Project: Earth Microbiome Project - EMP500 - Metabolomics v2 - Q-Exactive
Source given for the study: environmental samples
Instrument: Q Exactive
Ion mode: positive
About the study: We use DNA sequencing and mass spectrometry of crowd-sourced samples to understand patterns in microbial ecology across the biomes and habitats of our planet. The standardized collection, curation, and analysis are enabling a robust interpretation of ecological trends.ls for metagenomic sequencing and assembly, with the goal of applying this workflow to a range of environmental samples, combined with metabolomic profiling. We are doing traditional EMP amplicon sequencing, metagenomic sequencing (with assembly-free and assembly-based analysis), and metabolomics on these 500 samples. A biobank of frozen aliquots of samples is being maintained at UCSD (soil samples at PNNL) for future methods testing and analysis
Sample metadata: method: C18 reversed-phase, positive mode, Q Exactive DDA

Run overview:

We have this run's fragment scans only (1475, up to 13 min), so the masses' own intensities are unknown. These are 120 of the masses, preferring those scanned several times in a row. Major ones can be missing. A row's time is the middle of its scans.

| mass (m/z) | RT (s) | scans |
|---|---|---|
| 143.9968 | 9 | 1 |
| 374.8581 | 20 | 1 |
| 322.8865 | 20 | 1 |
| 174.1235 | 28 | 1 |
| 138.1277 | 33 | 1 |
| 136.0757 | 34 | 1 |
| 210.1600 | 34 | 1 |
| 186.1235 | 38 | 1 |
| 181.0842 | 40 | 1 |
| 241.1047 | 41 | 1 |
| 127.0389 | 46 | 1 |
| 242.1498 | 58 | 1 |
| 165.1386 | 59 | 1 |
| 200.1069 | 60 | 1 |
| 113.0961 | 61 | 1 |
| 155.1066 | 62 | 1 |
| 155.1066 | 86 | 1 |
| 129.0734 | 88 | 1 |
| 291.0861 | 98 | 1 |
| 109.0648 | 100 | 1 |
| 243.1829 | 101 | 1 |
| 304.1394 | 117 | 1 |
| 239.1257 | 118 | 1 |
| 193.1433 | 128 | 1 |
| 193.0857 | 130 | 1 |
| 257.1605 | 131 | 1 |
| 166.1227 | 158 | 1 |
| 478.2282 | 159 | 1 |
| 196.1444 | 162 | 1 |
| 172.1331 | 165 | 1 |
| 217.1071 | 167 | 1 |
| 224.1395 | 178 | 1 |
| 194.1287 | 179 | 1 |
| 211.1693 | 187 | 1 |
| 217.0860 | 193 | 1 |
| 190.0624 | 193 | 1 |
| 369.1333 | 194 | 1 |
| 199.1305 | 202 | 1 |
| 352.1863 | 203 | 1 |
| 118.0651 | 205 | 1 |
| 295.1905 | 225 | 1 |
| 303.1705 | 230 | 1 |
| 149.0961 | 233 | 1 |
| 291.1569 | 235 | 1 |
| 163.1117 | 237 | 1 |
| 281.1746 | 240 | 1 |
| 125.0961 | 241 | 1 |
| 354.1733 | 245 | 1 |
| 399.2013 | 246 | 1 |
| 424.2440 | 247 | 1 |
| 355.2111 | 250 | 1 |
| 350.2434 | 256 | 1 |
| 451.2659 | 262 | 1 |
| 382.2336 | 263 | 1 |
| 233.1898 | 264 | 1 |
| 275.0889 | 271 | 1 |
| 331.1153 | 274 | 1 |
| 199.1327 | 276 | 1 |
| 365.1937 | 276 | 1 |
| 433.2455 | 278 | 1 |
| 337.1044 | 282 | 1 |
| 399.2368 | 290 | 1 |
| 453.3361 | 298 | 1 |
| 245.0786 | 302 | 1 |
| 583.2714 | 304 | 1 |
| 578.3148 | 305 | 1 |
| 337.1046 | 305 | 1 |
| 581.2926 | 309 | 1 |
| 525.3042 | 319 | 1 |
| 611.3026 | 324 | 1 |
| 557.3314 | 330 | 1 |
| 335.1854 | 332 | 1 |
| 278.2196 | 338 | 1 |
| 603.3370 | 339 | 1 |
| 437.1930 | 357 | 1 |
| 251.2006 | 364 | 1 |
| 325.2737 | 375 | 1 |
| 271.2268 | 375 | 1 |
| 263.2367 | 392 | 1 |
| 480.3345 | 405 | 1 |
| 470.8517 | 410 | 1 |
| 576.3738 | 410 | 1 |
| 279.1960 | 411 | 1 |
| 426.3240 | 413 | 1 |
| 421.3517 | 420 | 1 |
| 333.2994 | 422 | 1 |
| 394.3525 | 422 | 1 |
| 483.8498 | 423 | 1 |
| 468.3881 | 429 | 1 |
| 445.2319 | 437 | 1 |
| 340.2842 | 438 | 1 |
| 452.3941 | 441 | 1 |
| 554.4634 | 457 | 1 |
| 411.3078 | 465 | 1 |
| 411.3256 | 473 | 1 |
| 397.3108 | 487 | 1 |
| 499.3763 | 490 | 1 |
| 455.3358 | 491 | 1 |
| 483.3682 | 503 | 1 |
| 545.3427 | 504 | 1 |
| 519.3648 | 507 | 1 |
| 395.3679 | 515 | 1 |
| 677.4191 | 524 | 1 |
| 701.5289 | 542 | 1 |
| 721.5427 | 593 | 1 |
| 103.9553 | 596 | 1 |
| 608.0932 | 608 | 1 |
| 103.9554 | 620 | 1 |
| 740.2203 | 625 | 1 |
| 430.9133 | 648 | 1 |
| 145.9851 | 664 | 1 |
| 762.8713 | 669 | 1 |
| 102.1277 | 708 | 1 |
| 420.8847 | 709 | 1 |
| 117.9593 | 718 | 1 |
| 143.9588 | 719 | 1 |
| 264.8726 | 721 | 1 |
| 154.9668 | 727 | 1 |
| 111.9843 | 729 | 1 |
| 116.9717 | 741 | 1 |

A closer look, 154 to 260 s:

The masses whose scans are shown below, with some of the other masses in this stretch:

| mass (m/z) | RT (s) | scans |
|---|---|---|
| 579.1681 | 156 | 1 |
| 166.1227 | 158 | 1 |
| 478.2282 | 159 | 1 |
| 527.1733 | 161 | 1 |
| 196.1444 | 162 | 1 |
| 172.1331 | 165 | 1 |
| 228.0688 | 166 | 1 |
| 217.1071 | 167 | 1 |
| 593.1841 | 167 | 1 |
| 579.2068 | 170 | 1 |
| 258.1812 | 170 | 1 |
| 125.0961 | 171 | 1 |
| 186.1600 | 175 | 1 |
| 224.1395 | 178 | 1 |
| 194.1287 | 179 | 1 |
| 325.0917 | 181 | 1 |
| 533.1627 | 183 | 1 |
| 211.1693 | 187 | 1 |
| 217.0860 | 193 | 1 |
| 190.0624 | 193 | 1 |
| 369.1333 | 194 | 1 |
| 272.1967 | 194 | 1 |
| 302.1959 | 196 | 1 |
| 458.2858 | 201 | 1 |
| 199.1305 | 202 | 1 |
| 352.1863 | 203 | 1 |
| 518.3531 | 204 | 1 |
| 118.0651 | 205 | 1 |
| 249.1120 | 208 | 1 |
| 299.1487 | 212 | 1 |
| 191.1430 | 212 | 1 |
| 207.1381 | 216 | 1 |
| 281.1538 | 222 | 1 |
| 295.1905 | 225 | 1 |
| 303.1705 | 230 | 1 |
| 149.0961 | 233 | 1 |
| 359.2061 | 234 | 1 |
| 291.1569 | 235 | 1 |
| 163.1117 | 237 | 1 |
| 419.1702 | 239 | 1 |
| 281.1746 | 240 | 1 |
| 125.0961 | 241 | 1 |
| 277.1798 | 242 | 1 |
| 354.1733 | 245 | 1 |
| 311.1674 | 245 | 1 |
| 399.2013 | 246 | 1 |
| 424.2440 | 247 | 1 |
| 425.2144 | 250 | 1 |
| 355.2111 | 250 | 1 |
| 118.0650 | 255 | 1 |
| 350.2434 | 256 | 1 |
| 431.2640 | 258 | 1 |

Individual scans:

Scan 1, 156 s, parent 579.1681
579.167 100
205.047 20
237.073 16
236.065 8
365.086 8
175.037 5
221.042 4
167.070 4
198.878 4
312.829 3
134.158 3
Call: C25H32NaO14+; most likely C25H32O14 as [M+Na]+. No structure assigned. Estimated probability 0.96.
Structure candidates for C25H32O14 [M+Na]+, most likely first:
COc1cc(C(O)C(O)CO)ccc1OC1OC(COC(=O)c2cc(OC)c(O)c(OC)c2)C(O)C(O)C1O (in silico), p=0.15
COc1cc(C(=O)OCC2OC(Oc3c(OC)cc(C(O)CO)cc3OC)C(O)C(O)C2O)cc(OC)c1O (in silico), p=0.03
other, p=0.82
Fragment ions:
167.070 C9H11O3+
175.037 C8H8NaO3+
205.047 C9H10NaO4+
221.042 C9H10NaO5+
236.065 C10H13NaO5+•
237.073 C10H14NaO5+
365.086 C17H17O9+
579.167 C25H32NaO14+ (precursor)

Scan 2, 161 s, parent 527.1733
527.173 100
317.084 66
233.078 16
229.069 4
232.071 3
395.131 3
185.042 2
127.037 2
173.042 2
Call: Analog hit: 3-[4-(beta-D-Glucopyranosyloxy)-3,5-dimethoxyphenyl]-2-propen-1-yl beta-D-glucopyranoside | COc1cc(C=CCOC2OC(CO)C(O)C(O)C2O)cc(OC)c1OC1OC(CO)C(O)C(O)C1O | [M+Na]+ | delta -30.0106 | -CH2O. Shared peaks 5, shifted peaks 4. Ion C22H32NaO13+, neutral C22H32O13. Treat the relationship as a lead only.
Fragment ions:
127.037 C4H8NaO3+
173.042 C5H10NaO5+
185.042 C6H10NaO5+
229.069 C8H14NaO6+
233.078 C11H14NaO4+
317.084 C11H18NaO9+
395.131 C17H24NaO9+
527.173 C22H32NaO13+ (precursor)

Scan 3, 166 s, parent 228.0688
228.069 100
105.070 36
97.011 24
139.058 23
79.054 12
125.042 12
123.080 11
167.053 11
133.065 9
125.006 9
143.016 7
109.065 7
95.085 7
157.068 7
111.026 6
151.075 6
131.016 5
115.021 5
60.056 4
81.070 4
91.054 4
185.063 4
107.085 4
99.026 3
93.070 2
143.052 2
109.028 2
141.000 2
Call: Best ion formula, uncertain: C10H14NO3S+. Estimated probability 0.76.
Fragment ions:
79.054 C6H7+
81.070 C6H9+
91.054 C7H7+
93.070 C7H9+
95.085 C7H11+
97.011 C5H5S+
99.026 C5H7S+
105.070 C8H9+
107.085 C8H11+
109.028 C6H5O2+
109.065 C7H9O+
111.026 C6H7S+
115.021 C5H7OS+
123.080 C8H11O+
125.006 C6H5OS+
125.042 C7H9S+
131.016 C5H7O2S+ (loss of C5H7NO)
133.065 C9H9O+ (loss of CH5NO2S)
139.058 C8H11S+ (loss of C2H3NO3)
141.000 C6H5O2S+ (loss of C4H9NO)
143.016 C6H7O2S+ (loss of C4H7NO)
143.052 C7H11OS+ (loss of C3H3NO2)
151.075 C9H11O2+ (loss of CH3NOS)
157.068 C8H13OS+ (loss of C2HNO2)
167.053 C9H11OS+ (loss of CH3NO2)
185.063 C9H13O2S+ (loss of HNCO)
228.069 C10H14NO3S+ (precursor)

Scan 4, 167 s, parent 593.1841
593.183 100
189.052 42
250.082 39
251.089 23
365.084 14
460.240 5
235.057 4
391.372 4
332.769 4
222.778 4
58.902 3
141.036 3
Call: C26H34NaO14+; most likely C26H34O14 as [M+Na]+. No structure assigned. Estimated probability 0.97.
Structure candidates for C26H34O14 [M+Na]+, most likely first:
COc1cc(C(=O)OCC2OC(Oc3c(OC)cc(CC(O)CO)cc3OC)C(O)C(O)C2O)cc(OC)c1O (in silico), p=0.19
other, p=0.81
Fragment ions:
189.052 C9H10NaO3+
235.057 C10H12NaO5+
250.082 C11H15NaO5+•
251.089 C11H16NaO5+
365.084 C15H18NaO9+
593.183 C26H34NaO14+ (precursor)

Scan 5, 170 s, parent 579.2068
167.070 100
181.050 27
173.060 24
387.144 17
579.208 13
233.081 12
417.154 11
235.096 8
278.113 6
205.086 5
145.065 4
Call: The ion is C28H35O13+. Estimated probability 1.00.
Fragment ions:
145.065 C10H9O+
167.070 C9H11O3+
173.060 C11H9O2+
181.050 C9H9O4+
205.086 C12H13O3+
233.081 C13H13O4+
235.096 C13H15O4+
387.144 C21H23O7+
417.154 C22H25O8+
579.208 C28H35O13+ (precursor)

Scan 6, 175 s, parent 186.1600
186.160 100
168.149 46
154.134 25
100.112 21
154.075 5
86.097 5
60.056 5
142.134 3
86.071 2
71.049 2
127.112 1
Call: The ion is C9H20N3O+. Estimated probability 0.98.
Fragment ions:
86.071 C3H8N3+
86.097 C5H12N+
100.112 C6H14N+ (loss of C3H6N2O)
142.134 C7H16N3+ (loss of C2H4O)
154.134 C8H16N3+ (loss of CH4O)
168.149 C9H18N3+ (loss of H2O)
186.160 C9H20N3O+ (precursor)

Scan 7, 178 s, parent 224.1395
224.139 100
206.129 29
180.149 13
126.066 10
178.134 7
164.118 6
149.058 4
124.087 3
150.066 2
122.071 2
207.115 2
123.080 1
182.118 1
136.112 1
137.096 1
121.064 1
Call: C11H18N3O2+; most likely C11H17N3O2 as [M+H]+. No structure assigned. Estimated probability 0.86.
Fragment ions:
122.071 C6H8N3+
123.080 C8H11O+
124.087 C6H10N3+
126.066 C5H8N3O+ (loss of C6H10O)
149.058 C7H7N3O+•
150.066 C7H8N3O+ (loss of C4H10O)
164.118 C9H14N3+ (loss of C2H4O2)
178.134 C10H16N3+ (loss of CH2O2)
180.149 C10H18N3+ (loss of CO2)
206.129 C11H16N3O+ (loss of H2O)
224.139 C11H18N3O2+ (precursor)

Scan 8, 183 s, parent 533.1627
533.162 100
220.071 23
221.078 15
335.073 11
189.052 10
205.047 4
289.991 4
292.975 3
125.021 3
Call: C24H30NaO12+; most likely C24H30O12 as [M+Na]+. No structure assigned. Estimated probability 0.87.
Fragment ions:
125.021 C4H6NaO3+
189.052 C9H10NaO3+
205.047 C9H10NaO4+
220.071 C10H13NaO4+•
221.078 C10H14NaO4+
289.991 C9H6O11+•
335.073 C14H16NaO8+
533.162 C24H30NaO12+ (precursor)

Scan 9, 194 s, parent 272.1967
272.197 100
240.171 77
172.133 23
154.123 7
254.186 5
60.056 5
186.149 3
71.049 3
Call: C13H26N3O3+; most likely C13H25N3O3 as [M+H]+. No structure assigned. Estimated probability 0.76.
Fragment ions:
154.123 C9H16NO+
172.133 C9H18NO2+
240.171 C12H22N3O2+ (loss of CH4O)
254.186 C13H24N3O2+ (loss of H2O)
272.197 C13H26N3O3+ (precursor)

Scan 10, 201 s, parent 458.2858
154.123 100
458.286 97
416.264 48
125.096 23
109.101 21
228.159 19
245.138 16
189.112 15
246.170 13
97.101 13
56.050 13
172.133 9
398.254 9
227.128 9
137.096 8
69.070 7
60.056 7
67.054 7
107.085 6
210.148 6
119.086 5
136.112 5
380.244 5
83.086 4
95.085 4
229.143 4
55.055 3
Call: C22H40N3O7+; most likely C22H39N3O7 as [M+H]+. No structure assigned. Estimated probability 0.77.
Fragment ions:
56.050 C3H6N+
67.054 C5H7+
69.070 C5H9+
83.086 C6H11+
97.101 C7H13+
107.085 C8H11+
109.101 C8H13+
119.086 C9H11+
125.096 C8H13O+
136.112 C9H14N+
137.096 C9H13O+
154.123 C9H16NO+
172.133 C9H18NO2+
189.112 C9H17O4+
210.148 C12H20NO2+
227.128 C12H19O4+
228.159 C12H22NO3+
245.138 C12H21O5+
246.170 C12H24NO4+
380.244 C21H34NO5+ (loss of CH6N2O2)
398.254 C21H36NO6+ (loss of CH4N2O)
416.264 C21H38NO7+ (loss of CH2N2)
458.286 C22H40N3O7+ (precursor)

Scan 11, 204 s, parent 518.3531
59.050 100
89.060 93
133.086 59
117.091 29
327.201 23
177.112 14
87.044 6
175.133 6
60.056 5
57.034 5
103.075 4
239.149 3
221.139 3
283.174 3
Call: C23H52NO11+; most likely C23H48O11 as [M+NH4]+. No structure assigned. Estimated probability 0.97.
Structure candidates for C23H48O11 [M+NH4]+, most likely first:
CC(CO)OCC(C)OCC(C)OCCOCCOCCOCCOCCOCCOCCO (in silico), p=0.16
other, p=0.84
Fragment ions:
57.034 C3H5O+
59.050 C3H7O+
87.044 C4H7O2+
89.060 C4H9O2+
117.091 C6H13O2+
133.086 C6H13O3+
175.133 C9H19O3+
177.112 C8H17O4+
327.201 C14H31O8+

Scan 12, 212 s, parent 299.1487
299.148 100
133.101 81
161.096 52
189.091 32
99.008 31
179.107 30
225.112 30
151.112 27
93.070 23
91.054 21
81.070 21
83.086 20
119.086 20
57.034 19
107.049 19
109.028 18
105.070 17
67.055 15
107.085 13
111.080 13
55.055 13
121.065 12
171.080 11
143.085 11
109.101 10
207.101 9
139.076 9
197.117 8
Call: C15H23O6+; most likely C15H22O6 as [M+H]+. No structure assigned. Estimated probability 0.80.
Fragment ions:
55.055 C4H7+
57.034 C3H5O+
67.055 C5H7+
81.070 C6H9+
83.086 C6H11+
91.054 C7H7+
93.070 C7H9+
99.008 C4H3O3+
105.070 C8H9+
107.049 C7H7O+
107.085 C8H11+
109.028 C6H5O2+
109.101 C8H13+
111.080 C7H11O+
119.086 C9H11+
121.065 C8H9O+
133.101 C10H13+
139.076 C8H11O2+
143.085 C11H11+
151.112 C10H15O+
161.096 C11H13O+
171.080 C12H11O+
179.107 C11H15O2+
189.091 C12H13O2+
197.117 C11H17O3+
207.101 C12H15O3+ (loss of C3H8O3)
225.112 C12H17O4+ (loss of C3H6O2)
299.148 C15H23O6+ (precursor)

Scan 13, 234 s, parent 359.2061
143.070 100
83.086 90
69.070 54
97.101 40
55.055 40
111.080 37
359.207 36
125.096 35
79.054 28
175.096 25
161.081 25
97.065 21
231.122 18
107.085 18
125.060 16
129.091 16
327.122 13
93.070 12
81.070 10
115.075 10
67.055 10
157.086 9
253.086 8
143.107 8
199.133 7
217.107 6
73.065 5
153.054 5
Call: The ion is C18H31O7+. Estimated probability 0.94.
Fragment ions:
55.055 C4H7+
67.055 C5H7+
69.070 C5H9+
73.065 C4H9O+
79.054 C6H7+
81.070 C6H9+
83.086 C6H11+
93.070 C7H9+
97.065 C6H9O+
97.101 C7H13+
107.085 C8H11+
111.080 C7H11O+
115.075 C6H11O2+
125.060 C7H9O2+
125.096 C8H13O+
129.091 C7H13O2+
143.070 C7H11O3+
143.107 C8H15O2+
153.054 C8H9O3+
157.086 C8H13O3+
161.081 C7H13O4+
175.096 C8H15O4+
199.133 C11H19O3+
217.107 C10H17O5+
231.122 C11H19O5+
359.207 C18H31O7+ (precursor)

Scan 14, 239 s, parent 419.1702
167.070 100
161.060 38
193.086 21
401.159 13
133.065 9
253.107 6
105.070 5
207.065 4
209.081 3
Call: The ion is C22H27O8+. Estimated probability 1.00. Likely class: Furanoid lignans.
Fragment ions:
105.070 C8H9+
133.065 C9H9O+
161.060 C10H9O2+
167.070 C9H11O3+
193.086 C11H13O3+
253.107 C13H17O5+
401.159 C22H25O7+ (loss of H2O)

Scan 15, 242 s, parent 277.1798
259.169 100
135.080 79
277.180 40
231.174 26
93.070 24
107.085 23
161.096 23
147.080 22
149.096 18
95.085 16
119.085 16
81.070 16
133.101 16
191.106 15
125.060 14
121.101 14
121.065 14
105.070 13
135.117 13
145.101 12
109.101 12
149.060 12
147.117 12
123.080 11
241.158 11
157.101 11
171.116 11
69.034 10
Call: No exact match. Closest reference: FA 18:2;O3 ([M+H-2H2O]+ 293.2111), shifted by -16.0313 (-CH4). (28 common, 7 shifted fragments) That gives C17H25O3+. The link is tentative.
Fragment ions:
81.070 C6H9+
93.070 C7H9+
95.085 C7H11+
105.070 C8H9+
107.085 C8H11+
109.101 C8H13+
119.085 C9H11+
121.065 C8H9O+
121.101 C9H13+
123.080 C8H11O+
133.101 C10H13+
135.080 C9H11O+
135.117 C10H15+
145.101 C11H13+
147.080 C10H11O+
147.117 C11H15+
149.096 C10H13O+
157.101 C12H13+
171.116 C13H15+
231.174 C16H23O+ (loss of CH2O2)
241.158 C17H21O+ (loss of 2 H2O)
259.169 C17H23O2+ (loss of H2O)
277.180 C17H25O3+ (precursor)

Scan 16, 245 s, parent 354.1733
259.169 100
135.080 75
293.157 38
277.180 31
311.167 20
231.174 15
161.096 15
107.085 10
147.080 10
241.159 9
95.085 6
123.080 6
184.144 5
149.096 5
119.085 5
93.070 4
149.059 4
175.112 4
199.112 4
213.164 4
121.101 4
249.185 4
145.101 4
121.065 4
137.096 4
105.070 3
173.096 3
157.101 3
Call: The ion is C18H28NO4S+. Estimated probability 0.96.
Fragment ions:
93.070 C7H9+
95.085 C7H11+
107.085 C8H11+
119.085 C9H11+
123.080 C8H11O+
135.080 C9H11O+
147.080 C10H11O+
149.059 C9H9O2+
149.096 C10H13O+
161.096 C11H13O+
175.112 C12H15O+
199.112 C14H15O+
231.174 C16H23O+
241.159 C17H21O+
259.169 C17H23O2+ (loss of CH5NO2S)
277.180 C17H25O3+ (loss of CH3NOS)
293.157 C17H25O2S+ (loss of CH3NO2)
311.167 C17H27O3S+ (loss of HNCO)

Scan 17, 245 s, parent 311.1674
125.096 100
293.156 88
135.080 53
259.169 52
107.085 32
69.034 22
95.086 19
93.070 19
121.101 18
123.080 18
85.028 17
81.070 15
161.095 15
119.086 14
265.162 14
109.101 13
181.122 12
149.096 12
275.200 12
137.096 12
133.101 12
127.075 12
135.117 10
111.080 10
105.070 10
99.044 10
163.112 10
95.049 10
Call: Best ion formula, uncertain: C17H27O3S+. Estimated probability 0.82.
Fragment ions:
69.034 C4H5O+
81.070 C6H9+
85.028 C4H5O2+
93.070 C7H9+
95.049 C6H7O+
95.086 C7H11+
99.044 C5H7O2+
105.070 C8H9+
107.085 C8H11+
109.101 C8H13+
111.080 C7H11O+
119.086 C9H11+
121.101 C9H13+
123.080 C8H11O+
125.096 C8H13O+
127.075 C7H11O2+
133.101 C10H13+
135.080 C9H11O+
135.117 C10H15+
137.096 C9H13O+
149.096 C10H13O+
161.095 C11H13O+
163.112 C11H15O+
181.122 C11H17O2+
259.169 C17H23O2+
265.162 C16H25OS+ (loss of CH2O2)
293.156 C17H25O2S+ (loss of H2O)

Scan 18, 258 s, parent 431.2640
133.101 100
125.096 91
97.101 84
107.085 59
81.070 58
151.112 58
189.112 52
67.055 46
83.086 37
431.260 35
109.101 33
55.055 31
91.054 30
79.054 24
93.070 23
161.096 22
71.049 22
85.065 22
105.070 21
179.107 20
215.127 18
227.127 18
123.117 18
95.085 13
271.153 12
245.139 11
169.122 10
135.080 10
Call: C22H39O8+; most likely C22H38O8 as [M+H]+. No structure assigned. Estimated probability 0.82.
Fragment ions:
55.055 C4H7+
67.055 C5H7+
71.049 C4H7O+
79.054 C6H7+
81.070 C6H9+
83.086 C6H11+
85.065 C5H9O+
91.054 C7H7+
93.070 C7H9+
95.085 C7H11+
97.101 C7H13+
105.070 C8H9+
107.085 C8H11+
109.101 C8H13+
123.117 C9H15+
125.096 C8H13O+
133.101 C10H13+
135.080 C9H11O+
151.112 C10H15O+
161.096 C11H13O+
169.122 C10H17O2+
179.107 C11H15O2+
189.112 C9H17O4+
215.127 C11H19O4+
227.127 C12H19O4+
245.139 C12H21O5+
271.153 C14H23O5+
431.260 C22H39O8+ (precursor)

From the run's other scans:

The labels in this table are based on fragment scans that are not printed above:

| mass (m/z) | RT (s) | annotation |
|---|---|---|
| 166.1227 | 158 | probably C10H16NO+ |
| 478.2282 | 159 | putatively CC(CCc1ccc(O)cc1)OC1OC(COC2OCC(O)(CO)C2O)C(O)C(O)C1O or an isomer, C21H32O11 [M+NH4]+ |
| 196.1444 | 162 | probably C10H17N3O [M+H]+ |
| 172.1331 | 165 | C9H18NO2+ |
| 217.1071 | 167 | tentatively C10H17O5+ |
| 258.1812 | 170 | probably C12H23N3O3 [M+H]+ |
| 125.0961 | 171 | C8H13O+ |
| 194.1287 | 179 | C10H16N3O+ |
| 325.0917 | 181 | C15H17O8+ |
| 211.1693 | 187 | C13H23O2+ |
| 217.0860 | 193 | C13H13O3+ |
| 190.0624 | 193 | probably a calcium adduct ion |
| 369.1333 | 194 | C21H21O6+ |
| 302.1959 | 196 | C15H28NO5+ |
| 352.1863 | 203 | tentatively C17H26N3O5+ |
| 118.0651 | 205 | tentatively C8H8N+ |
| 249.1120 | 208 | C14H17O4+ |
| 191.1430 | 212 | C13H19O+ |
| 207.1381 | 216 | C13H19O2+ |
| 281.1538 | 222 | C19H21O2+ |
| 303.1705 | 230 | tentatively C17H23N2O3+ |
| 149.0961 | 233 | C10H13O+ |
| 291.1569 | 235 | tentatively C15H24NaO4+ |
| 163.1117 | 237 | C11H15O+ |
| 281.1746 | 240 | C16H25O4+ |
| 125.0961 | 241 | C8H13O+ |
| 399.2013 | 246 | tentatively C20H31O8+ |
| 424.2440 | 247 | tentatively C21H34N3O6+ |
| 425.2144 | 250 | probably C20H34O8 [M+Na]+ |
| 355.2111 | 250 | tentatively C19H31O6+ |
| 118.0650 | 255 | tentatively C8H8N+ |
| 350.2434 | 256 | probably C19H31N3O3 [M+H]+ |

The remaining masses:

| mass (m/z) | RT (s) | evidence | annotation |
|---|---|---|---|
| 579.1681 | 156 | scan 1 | probably C25H32O14 [M+Na]+ |
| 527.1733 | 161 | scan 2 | probably C22H32O13 [M+Na]+ |
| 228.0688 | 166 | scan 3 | tentatively C10H14NO3S+ |
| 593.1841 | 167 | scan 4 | probably C26H34O14 [M+Na]+ |
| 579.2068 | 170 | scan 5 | C28H35O13+ |
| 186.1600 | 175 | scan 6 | C9H20N3O+ |
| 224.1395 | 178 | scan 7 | probably C11H17N3O2 [M+H]+ |
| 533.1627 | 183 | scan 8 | probably C24H30O12 [M+Na]+ |
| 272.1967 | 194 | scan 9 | probably C13H25N3O3 [M+H]+ |
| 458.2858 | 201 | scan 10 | probably C22H39N3O7 [M+H]+ |
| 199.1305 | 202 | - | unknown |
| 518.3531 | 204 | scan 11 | probably C23H48O11 [M+NH4]+ |
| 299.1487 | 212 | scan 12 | probably C15H22O6 [M+H]+ |
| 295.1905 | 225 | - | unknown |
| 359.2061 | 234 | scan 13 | C18H31O7+ |
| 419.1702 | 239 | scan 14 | C22H27O8+ |
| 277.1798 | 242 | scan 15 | C17H25O3+ |
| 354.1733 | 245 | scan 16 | C18H28NO4S+ |
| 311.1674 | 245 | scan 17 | tentatively C17H27O3S+ |
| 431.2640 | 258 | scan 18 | probably C22H38O8 [M+H]+ |